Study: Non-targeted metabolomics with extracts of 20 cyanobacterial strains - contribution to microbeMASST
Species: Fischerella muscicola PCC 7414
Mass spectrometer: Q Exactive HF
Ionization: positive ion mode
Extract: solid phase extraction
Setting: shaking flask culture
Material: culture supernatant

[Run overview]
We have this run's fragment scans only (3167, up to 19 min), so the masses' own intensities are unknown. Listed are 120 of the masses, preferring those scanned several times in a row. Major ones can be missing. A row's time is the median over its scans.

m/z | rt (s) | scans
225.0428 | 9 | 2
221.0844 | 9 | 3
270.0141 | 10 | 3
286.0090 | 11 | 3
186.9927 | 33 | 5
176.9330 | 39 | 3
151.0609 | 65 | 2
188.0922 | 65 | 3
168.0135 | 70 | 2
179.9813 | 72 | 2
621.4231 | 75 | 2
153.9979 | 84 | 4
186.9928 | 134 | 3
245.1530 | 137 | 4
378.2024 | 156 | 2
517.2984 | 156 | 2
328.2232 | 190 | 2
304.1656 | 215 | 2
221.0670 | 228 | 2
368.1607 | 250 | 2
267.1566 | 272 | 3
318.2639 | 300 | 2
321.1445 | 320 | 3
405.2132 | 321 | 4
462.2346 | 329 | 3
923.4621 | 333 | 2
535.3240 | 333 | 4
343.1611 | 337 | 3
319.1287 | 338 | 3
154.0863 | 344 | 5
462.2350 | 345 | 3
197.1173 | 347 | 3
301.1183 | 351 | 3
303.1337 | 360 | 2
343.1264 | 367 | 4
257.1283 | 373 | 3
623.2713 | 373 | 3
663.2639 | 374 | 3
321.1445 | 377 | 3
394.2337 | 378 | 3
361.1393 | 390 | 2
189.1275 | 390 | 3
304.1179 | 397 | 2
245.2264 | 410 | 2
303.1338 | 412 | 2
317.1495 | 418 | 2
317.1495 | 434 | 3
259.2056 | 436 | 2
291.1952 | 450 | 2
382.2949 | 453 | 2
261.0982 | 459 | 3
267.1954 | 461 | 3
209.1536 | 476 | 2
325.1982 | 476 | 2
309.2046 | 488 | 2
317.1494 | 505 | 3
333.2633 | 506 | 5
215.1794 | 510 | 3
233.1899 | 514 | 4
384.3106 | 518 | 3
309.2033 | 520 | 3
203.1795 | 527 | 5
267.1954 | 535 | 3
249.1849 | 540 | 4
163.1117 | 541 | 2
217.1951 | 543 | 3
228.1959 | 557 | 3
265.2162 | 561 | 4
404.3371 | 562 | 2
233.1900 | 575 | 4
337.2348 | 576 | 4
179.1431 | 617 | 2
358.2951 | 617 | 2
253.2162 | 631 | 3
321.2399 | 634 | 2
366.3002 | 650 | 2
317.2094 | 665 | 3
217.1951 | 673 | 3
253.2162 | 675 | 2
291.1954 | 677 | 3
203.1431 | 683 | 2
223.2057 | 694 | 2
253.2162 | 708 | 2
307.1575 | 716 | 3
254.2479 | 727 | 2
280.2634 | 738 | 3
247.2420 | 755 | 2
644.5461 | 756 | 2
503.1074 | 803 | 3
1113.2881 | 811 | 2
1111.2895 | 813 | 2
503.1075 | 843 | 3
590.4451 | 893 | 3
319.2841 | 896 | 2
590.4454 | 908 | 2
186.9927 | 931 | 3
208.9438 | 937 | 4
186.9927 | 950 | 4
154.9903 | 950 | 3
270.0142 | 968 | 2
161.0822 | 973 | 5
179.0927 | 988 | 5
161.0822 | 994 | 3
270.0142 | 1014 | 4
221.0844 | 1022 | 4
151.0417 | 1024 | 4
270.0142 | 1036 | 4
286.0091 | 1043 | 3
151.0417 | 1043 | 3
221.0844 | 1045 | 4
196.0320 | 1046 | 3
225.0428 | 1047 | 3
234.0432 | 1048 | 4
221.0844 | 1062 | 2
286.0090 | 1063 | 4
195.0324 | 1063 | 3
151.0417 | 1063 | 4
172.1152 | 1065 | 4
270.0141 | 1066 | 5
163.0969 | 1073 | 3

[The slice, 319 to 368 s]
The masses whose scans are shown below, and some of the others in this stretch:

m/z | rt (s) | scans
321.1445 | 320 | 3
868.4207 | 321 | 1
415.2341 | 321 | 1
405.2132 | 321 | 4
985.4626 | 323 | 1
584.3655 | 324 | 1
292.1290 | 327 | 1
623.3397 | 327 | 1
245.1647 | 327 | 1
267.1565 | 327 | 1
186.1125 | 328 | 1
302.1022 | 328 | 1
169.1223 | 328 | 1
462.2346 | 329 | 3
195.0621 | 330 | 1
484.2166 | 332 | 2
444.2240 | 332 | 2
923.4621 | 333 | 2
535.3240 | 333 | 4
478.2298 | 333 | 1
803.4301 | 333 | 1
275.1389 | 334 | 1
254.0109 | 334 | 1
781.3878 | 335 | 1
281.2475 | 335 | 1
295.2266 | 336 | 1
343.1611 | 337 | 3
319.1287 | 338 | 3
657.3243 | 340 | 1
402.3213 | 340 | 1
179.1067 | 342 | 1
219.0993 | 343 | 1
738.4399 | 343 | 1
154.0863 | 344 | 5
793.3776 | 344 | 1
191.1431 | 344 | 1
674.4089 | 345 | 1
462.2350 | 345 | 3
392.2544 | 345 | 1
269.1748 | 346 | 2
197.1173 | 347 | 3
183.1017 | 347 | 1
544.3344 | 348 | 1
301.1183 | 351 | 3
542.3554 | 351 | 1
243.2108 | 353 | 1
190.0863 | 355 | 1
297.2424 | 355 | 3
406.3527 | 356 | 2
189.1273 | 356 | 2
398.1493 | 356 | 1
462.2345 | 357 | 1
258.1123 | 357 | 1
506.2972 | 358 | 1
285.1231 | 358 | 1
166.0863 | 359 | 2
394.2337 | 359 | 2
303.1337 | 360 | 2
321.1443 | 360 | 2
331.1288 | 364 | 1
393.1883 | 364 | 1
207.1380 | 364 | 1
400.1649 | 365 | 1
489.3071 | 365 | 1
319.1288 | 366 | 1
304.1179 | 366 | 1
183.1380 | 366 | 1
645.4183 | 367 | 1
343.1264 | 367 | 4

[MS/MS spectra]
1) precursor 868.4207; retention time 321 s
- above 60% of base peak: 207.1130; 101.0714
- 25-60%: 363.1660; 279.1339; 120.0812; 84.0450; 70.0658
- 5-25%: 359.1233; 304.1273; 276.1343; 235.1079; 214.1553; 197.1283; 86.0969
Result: Fragments with one fitting formula: 120.0812 C8H10N+, 101.0714 C4H9N2O+, 86.0969 C5H12N+, 84.0450 C4H6NO+.

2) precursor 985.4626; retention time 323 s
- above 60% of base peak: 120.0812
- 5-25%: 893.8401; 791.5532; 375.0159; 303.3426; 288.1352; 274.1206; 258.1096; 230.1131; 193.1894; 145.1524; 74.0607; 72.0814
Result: Fragments with one fitting formula: 120.0812 C8H10N+, 74.0607 C3H8NO+, 72.0814 C4H10N+.

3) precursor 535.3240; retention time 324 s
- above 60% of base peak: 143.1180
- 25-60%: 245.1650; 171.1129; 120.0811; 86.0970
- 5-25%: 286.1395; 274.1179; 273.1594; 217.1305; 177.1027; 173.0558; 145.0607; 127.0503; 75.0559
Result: Fragments with one fitting formula: 173.0558 C6H9N2O4+, 171.1129 C8H15N2O2+, 143.1180 C7H15N2O+, 127.0503 C5H7N2O2+, 120.0811 C8H10N+, 86.0970 C5H12N+, 75.0559 C2H7N2O+. Formula candidates: C26H43N6O6+ 0.13.

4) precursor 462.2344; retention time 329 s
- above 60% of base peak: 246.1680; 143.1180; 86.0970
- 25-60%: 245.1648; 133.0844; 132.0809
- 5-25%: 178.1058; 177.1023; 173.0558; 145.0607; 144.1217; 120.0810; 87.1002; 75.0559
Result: Best ion formula, uncertain: C22H32N5O6+.
Peak assignments: 75.0559 C2H7N2O+ | 86.0970 C5H12N+ | 120.0810 C8H10N+ | 132.0809 C9H10N+ | 143.1180 C7H15N2O+ | 145.0607 C5H9N2O3+ | 173.0558 C6H9N2O4+ | 177.1023 C10H13N2O+ | 245.1648 C15H21N2O+

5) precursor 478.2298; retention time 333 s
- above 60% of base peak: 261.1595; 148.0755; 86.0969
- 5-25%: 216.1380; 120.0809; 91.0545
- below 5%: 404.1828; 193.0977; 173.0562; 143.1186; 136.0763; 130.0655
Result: Fragments with one fitting formula: 120.0809 C8H10N+, 91.0545 C7H7+, 86.0969 C5H12N+.

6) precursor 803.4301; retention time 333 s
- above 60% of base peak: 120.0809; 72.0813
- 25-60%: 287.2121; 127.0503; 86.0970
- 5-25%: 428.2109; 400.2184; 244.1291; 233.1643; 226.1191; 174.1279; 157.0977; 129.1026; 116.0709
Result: Fragments with one fitting formula: 174.1279 C12H16N+, 157.0977 C7H13N2O2+, 129.1026 C6H13N2O+, 127.0503 C5H7N2O2+, 120.0809 C8H10N+, 116.0709 C5H10NO2+, 86.0970 C5H12N+, 72.0813 C4H10N+.

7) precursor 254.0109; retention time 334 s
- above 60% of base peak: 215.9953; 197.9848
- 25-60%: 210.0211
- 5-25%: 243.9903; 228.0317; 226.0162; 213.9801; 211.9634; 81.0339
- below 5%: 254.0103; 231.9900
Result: Reads as iron adduct ion (FeC9H12NO4+).

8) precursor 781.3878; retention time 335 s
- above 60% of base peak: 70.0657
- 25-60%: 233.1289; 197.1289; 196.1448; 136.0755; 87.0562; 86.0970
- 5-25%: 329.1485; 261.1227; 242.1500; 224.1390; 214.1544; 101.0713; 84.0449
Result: Ion C38H53N8O10+, likely [M+H]+ of C38H52N8O10; structure open.
Peak assignments: 70.0657 C4H8N+ | 84.0449 C4H6NO+ | 86.0970 C5H12N+ | 87.0562 C3H7N2O+ | 101.0713 C4H9N2O+ | 136.0755 C8H10NO+ | 196.1448 C10H18N3O+ | 197.1289 C10H17N2O2+ | 233.1289 C13H17N2O2+ | 242.1500 C11H20N3O3+ | 261.1227 C12H15N5O2+• | 329.1485 C14H17N8O2+

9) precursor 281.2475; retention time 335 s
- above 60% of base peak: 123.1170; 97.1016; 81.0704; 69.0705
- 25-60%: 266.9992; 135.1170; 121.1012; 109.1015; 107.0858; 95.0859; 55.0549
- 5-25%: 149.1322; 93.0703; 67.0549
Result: Composition C18H33O2+; not identified further.
Peak assignments: 55.0549 C4H7+ | 67.0549 C5H7+ | 69.0705 C5H9+ | 81.0704 C6H9+ | 93.0703 C7H9+ | 95.0859 C7H11+ | 97.1016 C7H13+ | 107.0858 C8H11+ | 109.1015 C8H13+ | 121.1012 C9H13+ | 123.1170 C9H15+ | 135.1170 C10H15+ | 149.1322 C11H17+

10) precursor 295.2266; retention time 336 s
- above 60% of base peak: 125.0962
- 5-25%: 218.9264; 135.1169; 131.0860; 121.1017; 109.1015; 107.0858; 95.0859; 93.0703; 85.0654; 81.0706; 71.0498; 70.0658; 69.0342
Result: Fragments with one fitting formula: 135.1169 C10H15+, 125.0962 C8H13O+, 121.1017 C9H13+, 109.1015 C8H13+, 107.0858 C8H11+, 95.0859 C7H11+, 93.0703 C7H9+, 85.0654 C5H9O+, 71.0498 C4H7O+, 70.0658 C4H8N+.

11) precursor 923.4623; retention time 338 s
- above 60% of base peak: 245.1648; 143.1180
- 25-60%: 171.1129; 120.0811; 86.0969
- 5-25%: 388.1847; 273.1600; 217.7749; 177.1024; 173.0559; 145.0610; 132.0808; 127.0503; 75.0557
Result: Fragments with one fitting formula: 173.0559 C6H9N2O4+, 171.1129 C8H15N2O2+, 145.0610 C5H9N2O3+, 143.1180 C7H15N2O+, 132.0808 C9H10N+, 127.0503 C5H7N2O2+, 120.0811 C8H10N+, 86.0969 C5H12N+, 75.0557 C2H7N2O+.

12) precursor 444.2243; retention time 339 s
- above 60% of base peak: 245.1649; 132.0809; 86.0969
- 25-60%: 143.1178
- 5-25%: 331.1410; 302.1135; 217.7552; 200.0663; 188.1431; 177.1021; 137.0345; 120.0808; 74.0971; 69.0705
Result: Best ion formula, uncertain: C22H30N5O5+.
Peak assignments: 69.0705 C5H9+ | 74.0971 C4H12N+ | 86.0969 C5H12N+ | 120.0808 C8H10N+ | 132.0809 C9H10N+ | 137.0345 C6H5N2O2+ | 143.1178 C7H15N2O+ | 177.1021 C10H13N2O+ | 188.1431 C13H18N+ | 200.0663 C7H10N3O4+ | 245.1649 C15H21N2O+ | 302.1135 C15H16N3O4+ | 331.1410 C16H19N4O4+

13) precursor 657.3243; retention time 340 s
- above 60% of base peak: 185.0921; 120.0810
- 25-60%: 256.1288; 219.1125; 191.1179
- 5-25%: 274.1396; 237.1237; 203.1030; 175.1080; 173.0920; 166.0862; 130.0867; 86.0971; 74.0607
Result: Fragments with one fitting formula: 130.0867 C6H12NO2+, 120.0810 C8H10N+, 86.0971 C5H12N+.

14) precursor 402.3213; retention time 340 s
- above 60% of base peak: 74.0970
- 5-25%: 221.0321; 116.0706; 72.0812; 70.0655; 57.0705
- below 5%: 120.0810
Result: Best ion formula, uncertain: C22H44NO5+.
Peak assignments: 57.0705 C4H9+ | 70.0655 C4H8N+ | 72.0812 C4H10N+ | 74.0970 C4H12N+ | 116.0706 C5H10NO2+ | 120.0810 C8H10N+

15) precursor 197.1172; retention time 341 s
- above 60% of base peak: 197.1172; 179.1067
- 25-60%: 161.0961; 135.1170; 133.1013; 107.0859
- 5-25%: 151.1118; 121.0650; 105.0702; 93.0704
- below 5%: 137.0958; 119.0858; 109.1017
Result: [M+H]+ of Loliolide (C11H16O3); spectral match. CC1(C)CC(O)CC2(C)OC(=O)C=C12.
Peak assignments: 93.0704 C7H9+ | 105.0702 C8H9+ (loss of C3H8O3) | 107.0859 C8H11+ (loss of C3H6O3) | 109.1017 C8H13+ (loss of C3H4O3) | 119.0858 C9H11+ (loss of C2H6O3) | 121.0650 C8H9O+ (loss of C3H8O2) | 133.1013 C10H13+ (loss of CH2O2 + H2O) | 135.1170 C10H15+ (loss of CH2O3) | 137.0958 C9H13O+ (loss of C2H4O2) | 151.1118 C10H15O+ (loss of CH2O2) | 161.0961 C11H13O+ (loss of 2 H2O) | 179.1067 C11H15O2+ (loss of H2O) | 197.1172 C11H17O3+ precursor

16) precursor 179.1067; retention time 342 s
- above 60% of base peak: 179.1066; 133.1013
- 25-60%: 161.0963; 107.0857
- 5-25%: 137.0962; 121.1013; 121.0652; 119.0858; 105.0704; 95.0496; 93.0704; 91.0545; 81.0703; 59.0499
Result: Elutes with scan 15, and the two masses fit one molecule, C11H16O3, as [M+H]+ there and [M+H-H2O]+ here. So this ion is probably C11H15O2+.
Peak assignments: 59.0499 C3H7O+ | 81.0703 C6H9+ (loss of C5H6O2) | 91.0545 C7H7+ (loss of C4H8O2) | 93.0704 C7H9+ (loss of C4H6O2) | 95.0496 C6H7O+ (loss of C5H8O) | 105.0704 C8H9+ (loss of C3H6O2) | 107.0857 C8H11+ (loss of C3H4O2) | 119.0858 C9H11+ (loss of C2H4O2) | 121.0652 C8H9O+ (loss of C3H6O) | 121.1013 C9H13+ (loss of C2H2O2) | 133.1013 C10H13+ (loss of CH2O2) | 137.0962 C9H13O+ (loss of C2H2O) | 161.0963 C11H13O+ (loss of H2O) | 179.1066 C11H15O2+ precursor

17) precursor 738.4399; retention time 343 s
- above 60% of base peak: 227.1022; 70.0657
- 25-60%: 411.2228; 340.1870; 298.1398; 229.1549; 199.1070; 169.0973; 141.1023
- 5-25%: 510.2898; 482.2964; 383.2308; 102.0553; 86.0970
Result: Fragments with one fitting formula: 169.0973 C8H13N2O2+, 141.1023 C7H13N2O+, 102.0553 C4H8NO2+, 86.0970 C5H12N+, 70.0657 C4H8N+.

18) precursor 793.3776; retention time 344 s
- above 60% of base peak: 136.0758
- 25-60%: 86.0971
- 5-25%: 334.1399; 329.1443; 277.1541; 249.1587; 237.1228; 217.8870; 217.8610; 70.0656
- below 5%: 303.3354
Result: Fragments with one fitting formula: 136.0758 C8H10NO+, 86.0971 C5H12N+, 70.0656 C4H8N+.

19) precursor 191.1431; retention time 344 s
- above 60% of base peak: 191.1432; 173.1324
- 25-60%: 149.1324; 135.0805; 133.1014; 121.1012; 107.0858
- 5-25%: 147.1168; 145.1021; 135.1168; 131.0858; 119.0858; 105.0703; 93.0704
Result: Composition C13H19O+; not identified further.
Peak assignments: 93.0704 C7H9+ (loss of C6H10O) | 105.0703 C8H9+ (loss of C5H10O) | 107.0858 C8H11+ (loss of C5H8O) | 119.0858 C9H11+ (loss of C4H8O) | 121.1012 C9H13+ (loss of C4H6O) | 131.0858 C10H11+ (loss of C3H8O) | 133.1014 C10H13+ (loss of C3H6O) | 135.0805 C9H11O+ (loss of C4H8) | 135.1168 C10H15+ (loss of C3H4O) | 145.1021 C11H13+ (loss of C2H6O) | 147.1168 C11H15+ (loss of C2H4O) | 149.1324 C11H17+ (loss of C2H2O) | 173.1324 C13H17+ (loss of H2O) | 191.1432 C13H19O+ precursor

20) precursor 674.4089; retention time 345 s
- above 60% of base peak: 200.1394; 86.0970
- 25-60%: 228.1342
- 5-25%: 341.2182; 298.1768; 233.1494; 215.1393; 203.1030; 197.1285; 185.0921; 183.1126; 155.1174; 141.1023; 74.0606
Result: Fragments with one fitting formula: 141.1023 C7H13N2O+, 86.0970 C5H12N+, 74.0606 C3H8NO+.

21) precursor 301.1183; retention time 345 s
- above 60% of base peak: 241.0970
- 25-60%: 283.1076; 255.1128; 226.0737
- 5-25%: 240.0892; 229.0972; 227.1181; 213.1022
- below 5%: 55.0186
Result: Ion C16H17N2O4+, likely [M+H]+ of C16H16N2O4; structure open.
Ranked candidates for C16H16N2O4 [M+H]+: 0.14 C=CC1=C(C)C(=CC2=NC(=O)C(CCC(=O)O)=C2C)NC1=O | 0.86 not listed
Peak assignments: 55.0186 C3H3O+ | 213.1022 C13H13N2O+ (loss of C3H4O3) | 226.0737 C13H10N2O2+• | 227.1181 C14H15N2O+ (loss of C2H2O3) | 229.0972 C13H13N2O2+ (loss of C3H4O2) | 240.0892 C14H12N2O2+• | 241.0970 C14H13N2O2+ (loss of C2H4O2) | 255.1128 C15H15N2O2+ (loss of CH2O2) | 283.1076 C16H15N2O3+ (loss of H2O)

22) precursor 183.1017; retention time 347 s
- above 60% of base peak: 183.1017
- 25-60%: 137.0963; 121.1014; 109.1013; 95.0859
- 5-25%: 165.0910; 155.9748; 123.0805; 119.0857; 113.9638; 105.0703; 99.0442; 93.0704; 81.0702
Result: Ion C10H15O3+, likely [M+H]+ of C10H14O3; structure open.
Peak assignments: 81.0702 C6H9+ | 93.0704 C7H9+ (loss of C3H6O3) | 95.0859 C7H11+ (loss of C3H4O3) | 99.0442 C5H7O2+ (loss of C5H8O) | 105.0703 C8H9+ (loss of C2H6O3) | 109.1013 C8H13+ (loss of C2H2O3) | 119.0857 C9H11+ (loss of CH2O2 + H2O) | 121.1014 C9H13+ (loss of CH2O3) | 123.0805 C8H11O+ (loss of C2H4O2) | 137.0963 C9H13O+ (loss of CH2O2) | 165.0910 C10H13O2+ (loss of H2O) | 183.1017 C10H15O3+ precursor

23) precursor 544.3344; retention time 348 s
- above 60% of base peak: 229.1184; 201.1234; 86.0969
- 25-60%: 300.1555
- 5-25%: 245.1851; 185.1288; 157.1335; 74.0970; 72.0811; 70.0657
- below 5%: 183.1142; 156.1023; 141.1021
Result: Ion C25H46N5O8+, likely [M+H]+ of C25H45N5O8; structure open.
Peak assignments: 70.0657 C4H8N+ | 72.0811 C4H10N+ | 74.0970 C4H12N+ | 86.0969 C5H12N+ | 141.1021 C7H13N2O+ | 156.1023 C8H14NO2+ | 157.1335 C8H17N2O+ | 183.1142 C9H15N2O2+ | 185.1288 C9H17N2O2+ | 201.1234 C9H17N2O3+ | 229.1184 C10H17N2O4+ | 300.1555 C13H22N3O5+

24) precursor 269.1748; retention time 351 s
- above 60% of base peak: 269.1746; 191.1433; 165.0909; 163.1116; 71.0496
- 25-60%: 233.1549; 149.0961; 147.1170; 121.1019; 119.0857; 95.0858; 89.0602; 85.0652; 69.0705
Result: Composition C15H25O4+; not identified further.
Peak assignments: 69.0705 C5H9+ | 71.0496 C4H7O+ | 85.0652 C5H9O+ | 95.0858 C7H11+ | 119.0857 C9H11+ | 121.1019 C9H13+ | 147.1170 C11H15+ | 149.0961 C10H13O+ | 163.1116 C11H15O+ | 165.0909 C10H13O2+ | 191.1433 C13H19O+ (loss of C2H6O3) | 233.1549 C15H21O2+ (loss of 2 H2O) | 269.1746 C15H25O4+ precursor

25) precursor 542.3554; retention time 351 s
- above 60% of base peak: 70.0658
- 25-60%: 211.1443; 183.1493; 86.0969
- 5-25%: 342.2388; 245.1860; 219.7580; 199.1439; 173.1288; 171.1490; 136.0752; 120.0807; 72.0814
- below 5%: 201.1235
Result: Best ion formula, uncertain: C26H48N5O7+.
Peak assignments: 70.0658 C4H8N+ | 72.0814 C4H10N+ | 86.0969 C5H12N+ | 120.0807 C8H10N+ | 136.0752 C8H10NO+ | 171.1490 C9H19N2O+ | 173.1288 C8H17N2O2+ | 183.1493 C10H19N2O+ | 199.1439 C10H19N2O2+ | 201.1235 C9H17N2O3+ | 211.1443 C11H19N2O2+ | 245.1860 C12H25N2O3+ | 342.2388 C17H32N3O4+

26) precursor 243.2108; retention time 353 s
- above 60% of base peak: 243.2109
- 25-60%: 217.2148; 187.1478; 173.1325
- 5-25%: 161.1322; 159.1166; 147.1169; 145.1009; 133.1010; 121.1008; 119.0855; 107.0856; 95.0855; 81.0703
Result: Composition C18H27+; not identified further.
Ranked candidates: 0.06 CC(=CCO)C1=CC2=C(CCCC1)CCCC2(C)C as [M+H-H2O]+ | 0.04 CC1=CCC2(O)C(C)(C)C3CC1C2(C)CC3=C(C)C as [M+H-H2O]+ | 0.03 C=C1C=C2CCC3CCCC2(C3C)C2C1C2(C)C as [M+H]+ | 0.87 not listed
Peak assignments: 81.0703 C6H9+ | 95.0855 C7H11+ | 107.0856 C8H11+ | 119.0855 C9H11+ | 121.1008 C9H13+ | 133.1010 C10H13+ | 145.1009 C11H13+ (loss of C7H14) | 147.1169 C11H15+ (loss of C7H12) | 159.1166 C12H15+ (loss of C6H12) | 161.1322 C12H17+ (loss of C6H10) | 173.1325 C13H17+ (loss of C5H10) | 187.1478 C14H19+ (loss of C4H8) | 243.2109 C18H27+ precursor

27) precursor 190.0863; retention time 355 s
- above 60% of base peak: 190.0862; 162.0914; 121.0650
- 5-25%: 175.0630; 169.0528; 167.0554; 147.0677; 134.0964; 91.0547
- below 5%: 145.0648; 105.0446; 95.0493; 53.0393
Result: Composition C11H12NO2+; not identified further.
Peak assignments: 53.0393 C4H5+ | 91.0547 C7H7+ (loss of C4H5NO2) | 95.0493 C6H7O+ (loss of C5H5NO) | 121.0650 C8H9O+ (loss of C3H3NO) | 134.0964 C9H12N+ (loss of C2O2) | 145.0648 C10H9O+ (loss of CH3NO) | 147.0677 C9H9NO+• | 162.0914 C10H12NO+ (loss of CO) | 190.0862 C11H12NO2+ precursor

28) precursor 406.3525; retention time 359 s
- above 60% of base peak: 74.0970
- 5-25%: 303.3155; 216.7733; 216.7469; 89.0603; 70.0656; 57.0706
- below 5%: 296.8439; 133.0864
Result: Best ion formula, uncertain: C22H48NO5+.
Peak assignments: 57.0706 C4H9+ | 70.0656 C4H8N+ | 74.0970 C4H12N+

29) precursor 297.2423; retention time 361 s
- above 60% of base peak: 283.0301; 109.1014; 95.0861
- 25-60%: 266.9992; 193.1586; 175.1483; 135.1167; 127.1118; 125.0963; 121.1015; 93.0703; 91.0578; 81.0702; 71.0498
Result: Ion C18H33O3+, likely [M+H]+ of C18H32O3; structure open.
Peak assignments: 71.0498 C4H7O+ | 81.0702 C6H9+ | 93.0703 C7H9+ | 95.0861 C7H11+ | 109.1014 C8H13+ | 121.1015 C9H13+ | 125.0963 C8H13O+ | 127.1118 C8H15O+ | 135.1167 C10H15+ | 193.1586 C13H21O+

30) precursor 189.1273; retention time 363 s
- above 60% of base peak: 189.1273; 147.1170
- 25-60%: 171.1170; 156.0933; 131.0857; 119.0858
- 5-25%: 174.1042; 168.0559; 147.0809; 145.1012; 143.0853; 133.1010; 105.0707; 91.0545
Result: Composition C13H17O+; not identified further.
Peak assignments: 91.0545 C7H7+ (loss of C6H10O) | 105.0707 C8H9+ (loss of C5H8O) | 119.0858 C9H11+ (loss of C4H6O) | 131.0857 C10H11+ (loss of C3H6O) | 133.1010 C10H13+ (loss of C3H4O) | 143.0853 C11H11+ (loss of C2H6O) | 145.1012 C11H13+ (loss of C2H4O) | 147.0809 C10H11O+ (loss of C3H6) | 147.1170 C11H15+ (loss of C2H2O) | 156.0933 C12H12+• | 171.1170 C13H15+ (loss of H2O) | 174.1042 C12H14O+• | 189.1273 C13H17O+ precursor

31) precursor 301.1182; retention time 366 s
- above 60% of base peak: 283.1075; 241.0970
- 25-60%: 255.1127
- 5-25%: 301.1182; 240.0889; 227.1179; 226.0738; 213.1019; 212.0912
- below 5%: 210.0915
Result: Ion C16H17N2O4+, likely [M+H]+ of C16H16N2O4; structure open.
Ranked candidates for C16H16N2O4 [M+H]+: 0.14 C=CC1=C(C)C(=CC2=NC(=O)C(CCC(=O)O)=C2C)NC1=O | 0.86 not listed
Peak assignments: 210.0915 C14H12NO+ (loss of C2H5NO3) | 213.1019 C13H13N2O+ (loss of C3H4O3) | 226.0738 C13H10N2O2+• | 227.1179 C14H15N2O+ (loss of C2H2O3) | 241.0970 C14H13N2O2+ (loss of C2H4O2) | 255.1127 C15H15N2O2+ (loss of CH2O2) | 283.1075 C16H15N2O3+ (loss of H2O) | 301.1182 C16H17N2O4+ precursor

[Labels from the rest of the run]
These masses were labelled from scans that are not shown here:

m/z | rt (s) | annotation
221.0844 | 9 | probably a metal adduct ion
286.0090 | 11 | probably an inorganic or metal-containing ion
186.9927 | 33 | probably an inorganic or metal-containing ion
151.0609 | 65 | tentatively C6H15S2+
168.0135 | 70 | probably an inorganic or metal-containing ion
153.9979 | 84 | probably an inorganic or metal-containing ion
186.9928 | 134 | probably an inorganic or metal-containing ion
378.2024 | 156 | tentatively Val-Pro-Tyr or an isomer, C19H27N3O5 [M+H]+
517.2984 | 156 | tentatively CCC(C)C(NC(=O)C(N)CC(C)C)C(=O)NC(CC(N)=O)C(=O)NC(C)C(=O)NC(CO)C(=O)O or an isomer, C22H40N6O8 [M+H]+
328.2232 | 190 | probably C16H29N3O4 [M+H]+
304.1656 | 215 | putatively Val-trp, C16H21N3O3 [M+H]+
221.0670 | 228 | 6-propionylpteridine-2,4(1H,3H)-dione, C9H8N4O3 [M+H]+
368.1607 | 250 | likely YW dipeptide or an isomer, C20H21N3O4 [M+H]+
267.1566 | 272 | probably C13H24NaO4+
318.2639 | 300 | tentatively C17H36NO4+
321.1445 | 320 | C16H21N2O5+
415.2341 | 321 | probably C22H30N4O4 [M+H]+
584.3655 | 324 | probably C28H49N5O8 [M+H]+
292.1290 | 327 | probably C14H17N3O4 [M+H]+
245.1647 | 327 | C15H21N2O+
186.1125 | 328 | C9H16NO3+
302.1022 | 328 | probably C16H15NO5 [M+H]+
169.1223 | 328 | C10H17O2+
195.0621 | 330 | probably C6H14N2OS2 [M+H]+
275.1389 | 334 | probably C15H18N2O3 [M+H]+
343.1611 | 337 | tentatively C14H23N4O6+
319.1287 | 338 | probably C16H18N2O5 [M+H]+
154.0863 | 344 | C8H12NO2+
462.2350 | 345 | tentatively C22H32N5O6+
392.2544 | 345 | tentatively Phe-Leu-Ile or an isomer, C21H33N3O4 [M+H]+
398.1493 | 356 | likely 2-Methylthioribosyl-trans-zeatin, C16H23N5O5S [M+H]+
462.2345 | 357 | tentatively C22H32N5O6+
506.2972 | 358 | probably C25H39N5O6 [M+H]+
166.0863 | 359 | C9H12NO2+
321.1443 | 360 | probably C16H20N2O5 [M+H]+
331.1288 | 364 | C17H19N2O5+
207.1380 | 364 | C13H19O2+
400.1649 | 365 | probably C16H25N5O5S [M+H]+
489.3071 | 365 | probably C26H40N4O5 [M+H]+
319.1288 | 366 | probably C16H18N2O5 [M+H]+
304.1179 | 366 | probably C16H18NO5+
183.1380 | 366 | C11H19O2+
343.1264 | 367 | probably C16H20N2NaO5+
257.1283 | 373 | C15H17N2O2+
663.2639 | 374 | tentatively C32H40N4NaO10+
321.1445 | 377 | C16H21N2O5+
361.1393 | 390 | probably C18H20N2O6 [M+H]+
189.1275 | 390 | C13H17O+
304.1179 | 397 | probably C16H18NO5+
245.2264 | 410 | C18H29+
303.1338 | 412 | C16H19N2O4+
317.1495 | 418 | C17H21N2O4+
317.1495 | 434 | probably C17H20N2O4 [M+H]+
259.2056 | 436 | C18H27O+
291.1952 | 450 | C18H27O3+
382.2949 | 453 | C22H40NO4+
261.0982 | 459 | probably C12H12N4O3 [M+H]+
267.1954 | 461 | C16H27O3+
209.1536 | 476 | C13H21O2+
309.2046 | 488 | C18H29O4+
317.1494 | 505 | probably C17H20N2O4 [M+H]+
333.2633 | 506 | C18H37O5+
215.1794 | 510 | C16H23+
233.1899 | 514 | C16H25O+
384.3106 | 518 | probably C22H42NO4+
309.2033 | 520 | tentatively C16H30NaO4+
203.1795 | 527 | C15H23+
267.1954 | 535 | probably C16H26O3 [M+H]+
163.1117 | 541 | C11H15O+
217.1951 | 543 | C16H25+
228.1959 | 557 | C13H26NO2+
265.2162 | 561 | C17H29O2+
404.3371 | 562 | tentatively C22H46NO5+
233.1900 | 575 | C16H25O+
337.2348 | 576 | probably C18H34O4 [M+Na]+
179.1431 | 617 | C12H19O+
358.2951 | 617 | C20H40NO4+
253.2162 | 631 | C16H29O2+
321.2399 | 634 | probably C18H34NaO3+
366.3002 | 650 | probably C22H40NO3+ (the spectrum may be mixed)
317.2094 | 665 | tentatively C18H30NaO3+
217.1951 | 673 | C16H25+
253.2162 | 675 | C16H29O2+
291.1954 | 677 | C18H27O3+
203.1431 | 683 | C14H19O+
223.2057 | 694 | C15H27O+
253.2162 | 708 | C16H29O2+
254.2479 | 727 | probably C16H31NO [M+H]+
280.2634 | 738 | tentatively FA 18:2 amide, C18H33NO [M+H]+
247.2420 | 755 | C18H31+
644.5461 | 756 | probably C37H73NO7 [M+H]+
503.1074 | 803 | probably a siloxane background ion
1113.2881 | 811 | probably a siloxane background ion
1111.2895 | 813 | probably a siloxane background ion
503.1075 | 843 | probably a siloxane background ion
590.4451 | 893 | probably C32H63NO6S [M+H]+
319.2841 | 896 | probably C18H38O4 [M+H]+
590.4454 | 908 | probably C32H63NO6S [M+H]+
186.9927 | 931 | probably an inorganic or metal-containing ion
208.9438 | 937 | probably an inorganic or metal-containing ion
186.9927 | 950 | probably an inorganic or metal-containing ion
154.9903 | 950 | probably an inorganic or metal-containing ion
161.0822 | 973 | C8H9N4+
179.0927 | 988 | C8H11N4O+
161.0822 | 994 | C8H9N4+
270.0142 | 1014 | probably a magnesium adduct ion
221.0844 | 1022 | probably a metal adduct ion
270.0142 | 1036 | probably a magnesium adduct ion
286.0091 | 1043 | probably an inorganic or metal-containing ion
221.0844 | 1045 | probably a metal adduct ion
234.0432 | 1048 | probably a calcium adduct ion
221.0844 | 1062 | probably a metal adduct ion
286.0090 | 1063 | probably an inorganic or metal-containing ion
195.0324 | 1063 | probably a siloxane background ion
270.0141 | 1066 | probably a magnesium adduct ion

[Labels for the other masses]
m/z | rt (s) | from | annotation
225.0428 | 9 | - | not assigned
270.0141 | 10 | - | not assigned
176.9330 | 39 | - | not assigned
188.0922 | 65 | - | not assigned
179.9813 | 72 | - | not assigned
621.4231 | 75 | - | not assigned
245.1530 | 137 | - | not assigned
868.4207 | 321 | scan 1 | not assigned
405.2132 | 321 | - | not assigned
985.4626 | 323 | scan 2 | not assigned
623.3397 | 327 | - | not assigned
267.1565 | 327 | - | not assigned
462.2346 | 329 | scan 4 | tentatively C22H32N5O6+
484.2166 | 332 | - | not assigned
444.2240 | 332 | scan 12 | tentatively C22H30N5O5+
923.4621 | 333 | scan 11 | not assigned
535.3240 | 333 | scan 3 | not assigned
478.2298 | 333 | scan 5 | not assigned
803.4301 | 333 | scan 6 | not assigned
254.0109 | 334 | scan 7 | probably an iron adduct ion
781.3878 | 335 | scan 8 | probably C38H52N8O10 [M+H]+
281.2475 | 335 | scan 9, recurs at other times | C18H33O2+ (perhaps background, or a peak's tail)
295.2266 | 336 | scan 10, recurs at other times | not assigned (perhaps background, or a peak's tail)
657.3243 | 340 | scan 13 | not assigned
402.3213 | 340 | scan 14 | tentatively C22H44NO5+
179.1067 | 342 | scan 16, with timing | probably [M+H-H2O]+ of the molecule that gives 197.1173 (putatively Loliolide)
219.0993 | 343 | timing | probably [M+Na]+ of the molecule that gives 197.1173 (putatively Loliolide)
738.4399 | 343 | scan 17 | not assigned
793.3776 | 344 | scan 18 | not assigned
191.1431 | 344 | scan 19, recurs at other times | C13H19O+ (perhaps background, or a peak's tail)
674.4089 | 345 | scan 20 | not assigned
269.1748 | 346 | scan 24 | C15H25O4+
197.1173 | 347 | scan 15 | putatively Loliolide, C11H16O3 [M+H]+
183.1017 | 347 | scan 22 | probably C10H14O3 [M+H]+
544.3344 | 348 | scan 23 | probably C25H45N5O8 [M+H]+
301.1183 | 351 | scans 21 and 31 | probably C16H16N2O4 [M+H]+
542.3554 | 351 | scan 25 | tentatively C26H48N5O7+
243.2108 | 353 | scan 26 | C18H27+
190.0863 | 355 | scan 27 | C11H12NO2+
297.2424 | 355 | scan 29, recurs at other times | probably C18H32O3 [M+H]+ (perhaps background, or a peak's tail)
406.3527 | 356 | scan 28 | tentatively C22H48NO5+
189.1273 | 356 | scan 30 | C13H17O+
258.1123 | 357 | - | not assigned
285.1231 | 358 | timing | probably [M+H-2H2O]+ of the molecule that gives 321.1443 (C16H20N2O5)
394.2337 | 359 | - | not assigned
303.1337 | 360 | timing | probably [M+H-H2O]+ of the molecule that gives 321.1443 (C16H20N2O5)
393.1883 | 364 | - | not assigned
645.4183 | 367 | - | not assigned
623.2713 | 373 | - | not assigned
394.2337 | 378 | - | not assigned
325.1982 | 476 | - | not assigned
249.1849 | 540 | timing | probably [M+H-H2O]+ of the molecule that gives 267.1954 (C16H26O3)
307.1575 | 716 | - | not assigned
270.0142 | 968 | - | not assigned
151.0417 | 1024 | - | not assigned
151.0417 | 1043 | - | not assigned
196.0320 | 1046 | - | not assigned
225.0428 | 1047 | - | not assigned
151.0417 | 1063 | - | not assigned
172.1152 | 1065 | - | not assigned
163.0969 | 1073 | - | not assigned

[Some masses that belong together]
- At 347 s, 3 masses probably come from one molecule, putatively Loliolide (C11H16O3): 197.1173 [M+H]+, 219.0993 [M+Na]+ and 179.1067 [M+H-H2O]+.
- At 360 s, 3 masses probably come from one molecule, C16H20N2O5: 321.1443 [M+H]+, 303.1337 [M+H-H2O]+ and 285.1231 [M+H-2H2O]+.
- At 535 s, 2 masses probably come from one molecule, C16H26O3: 267.1954 [M+H]+ and 249.1849 [M+H-H2O]+.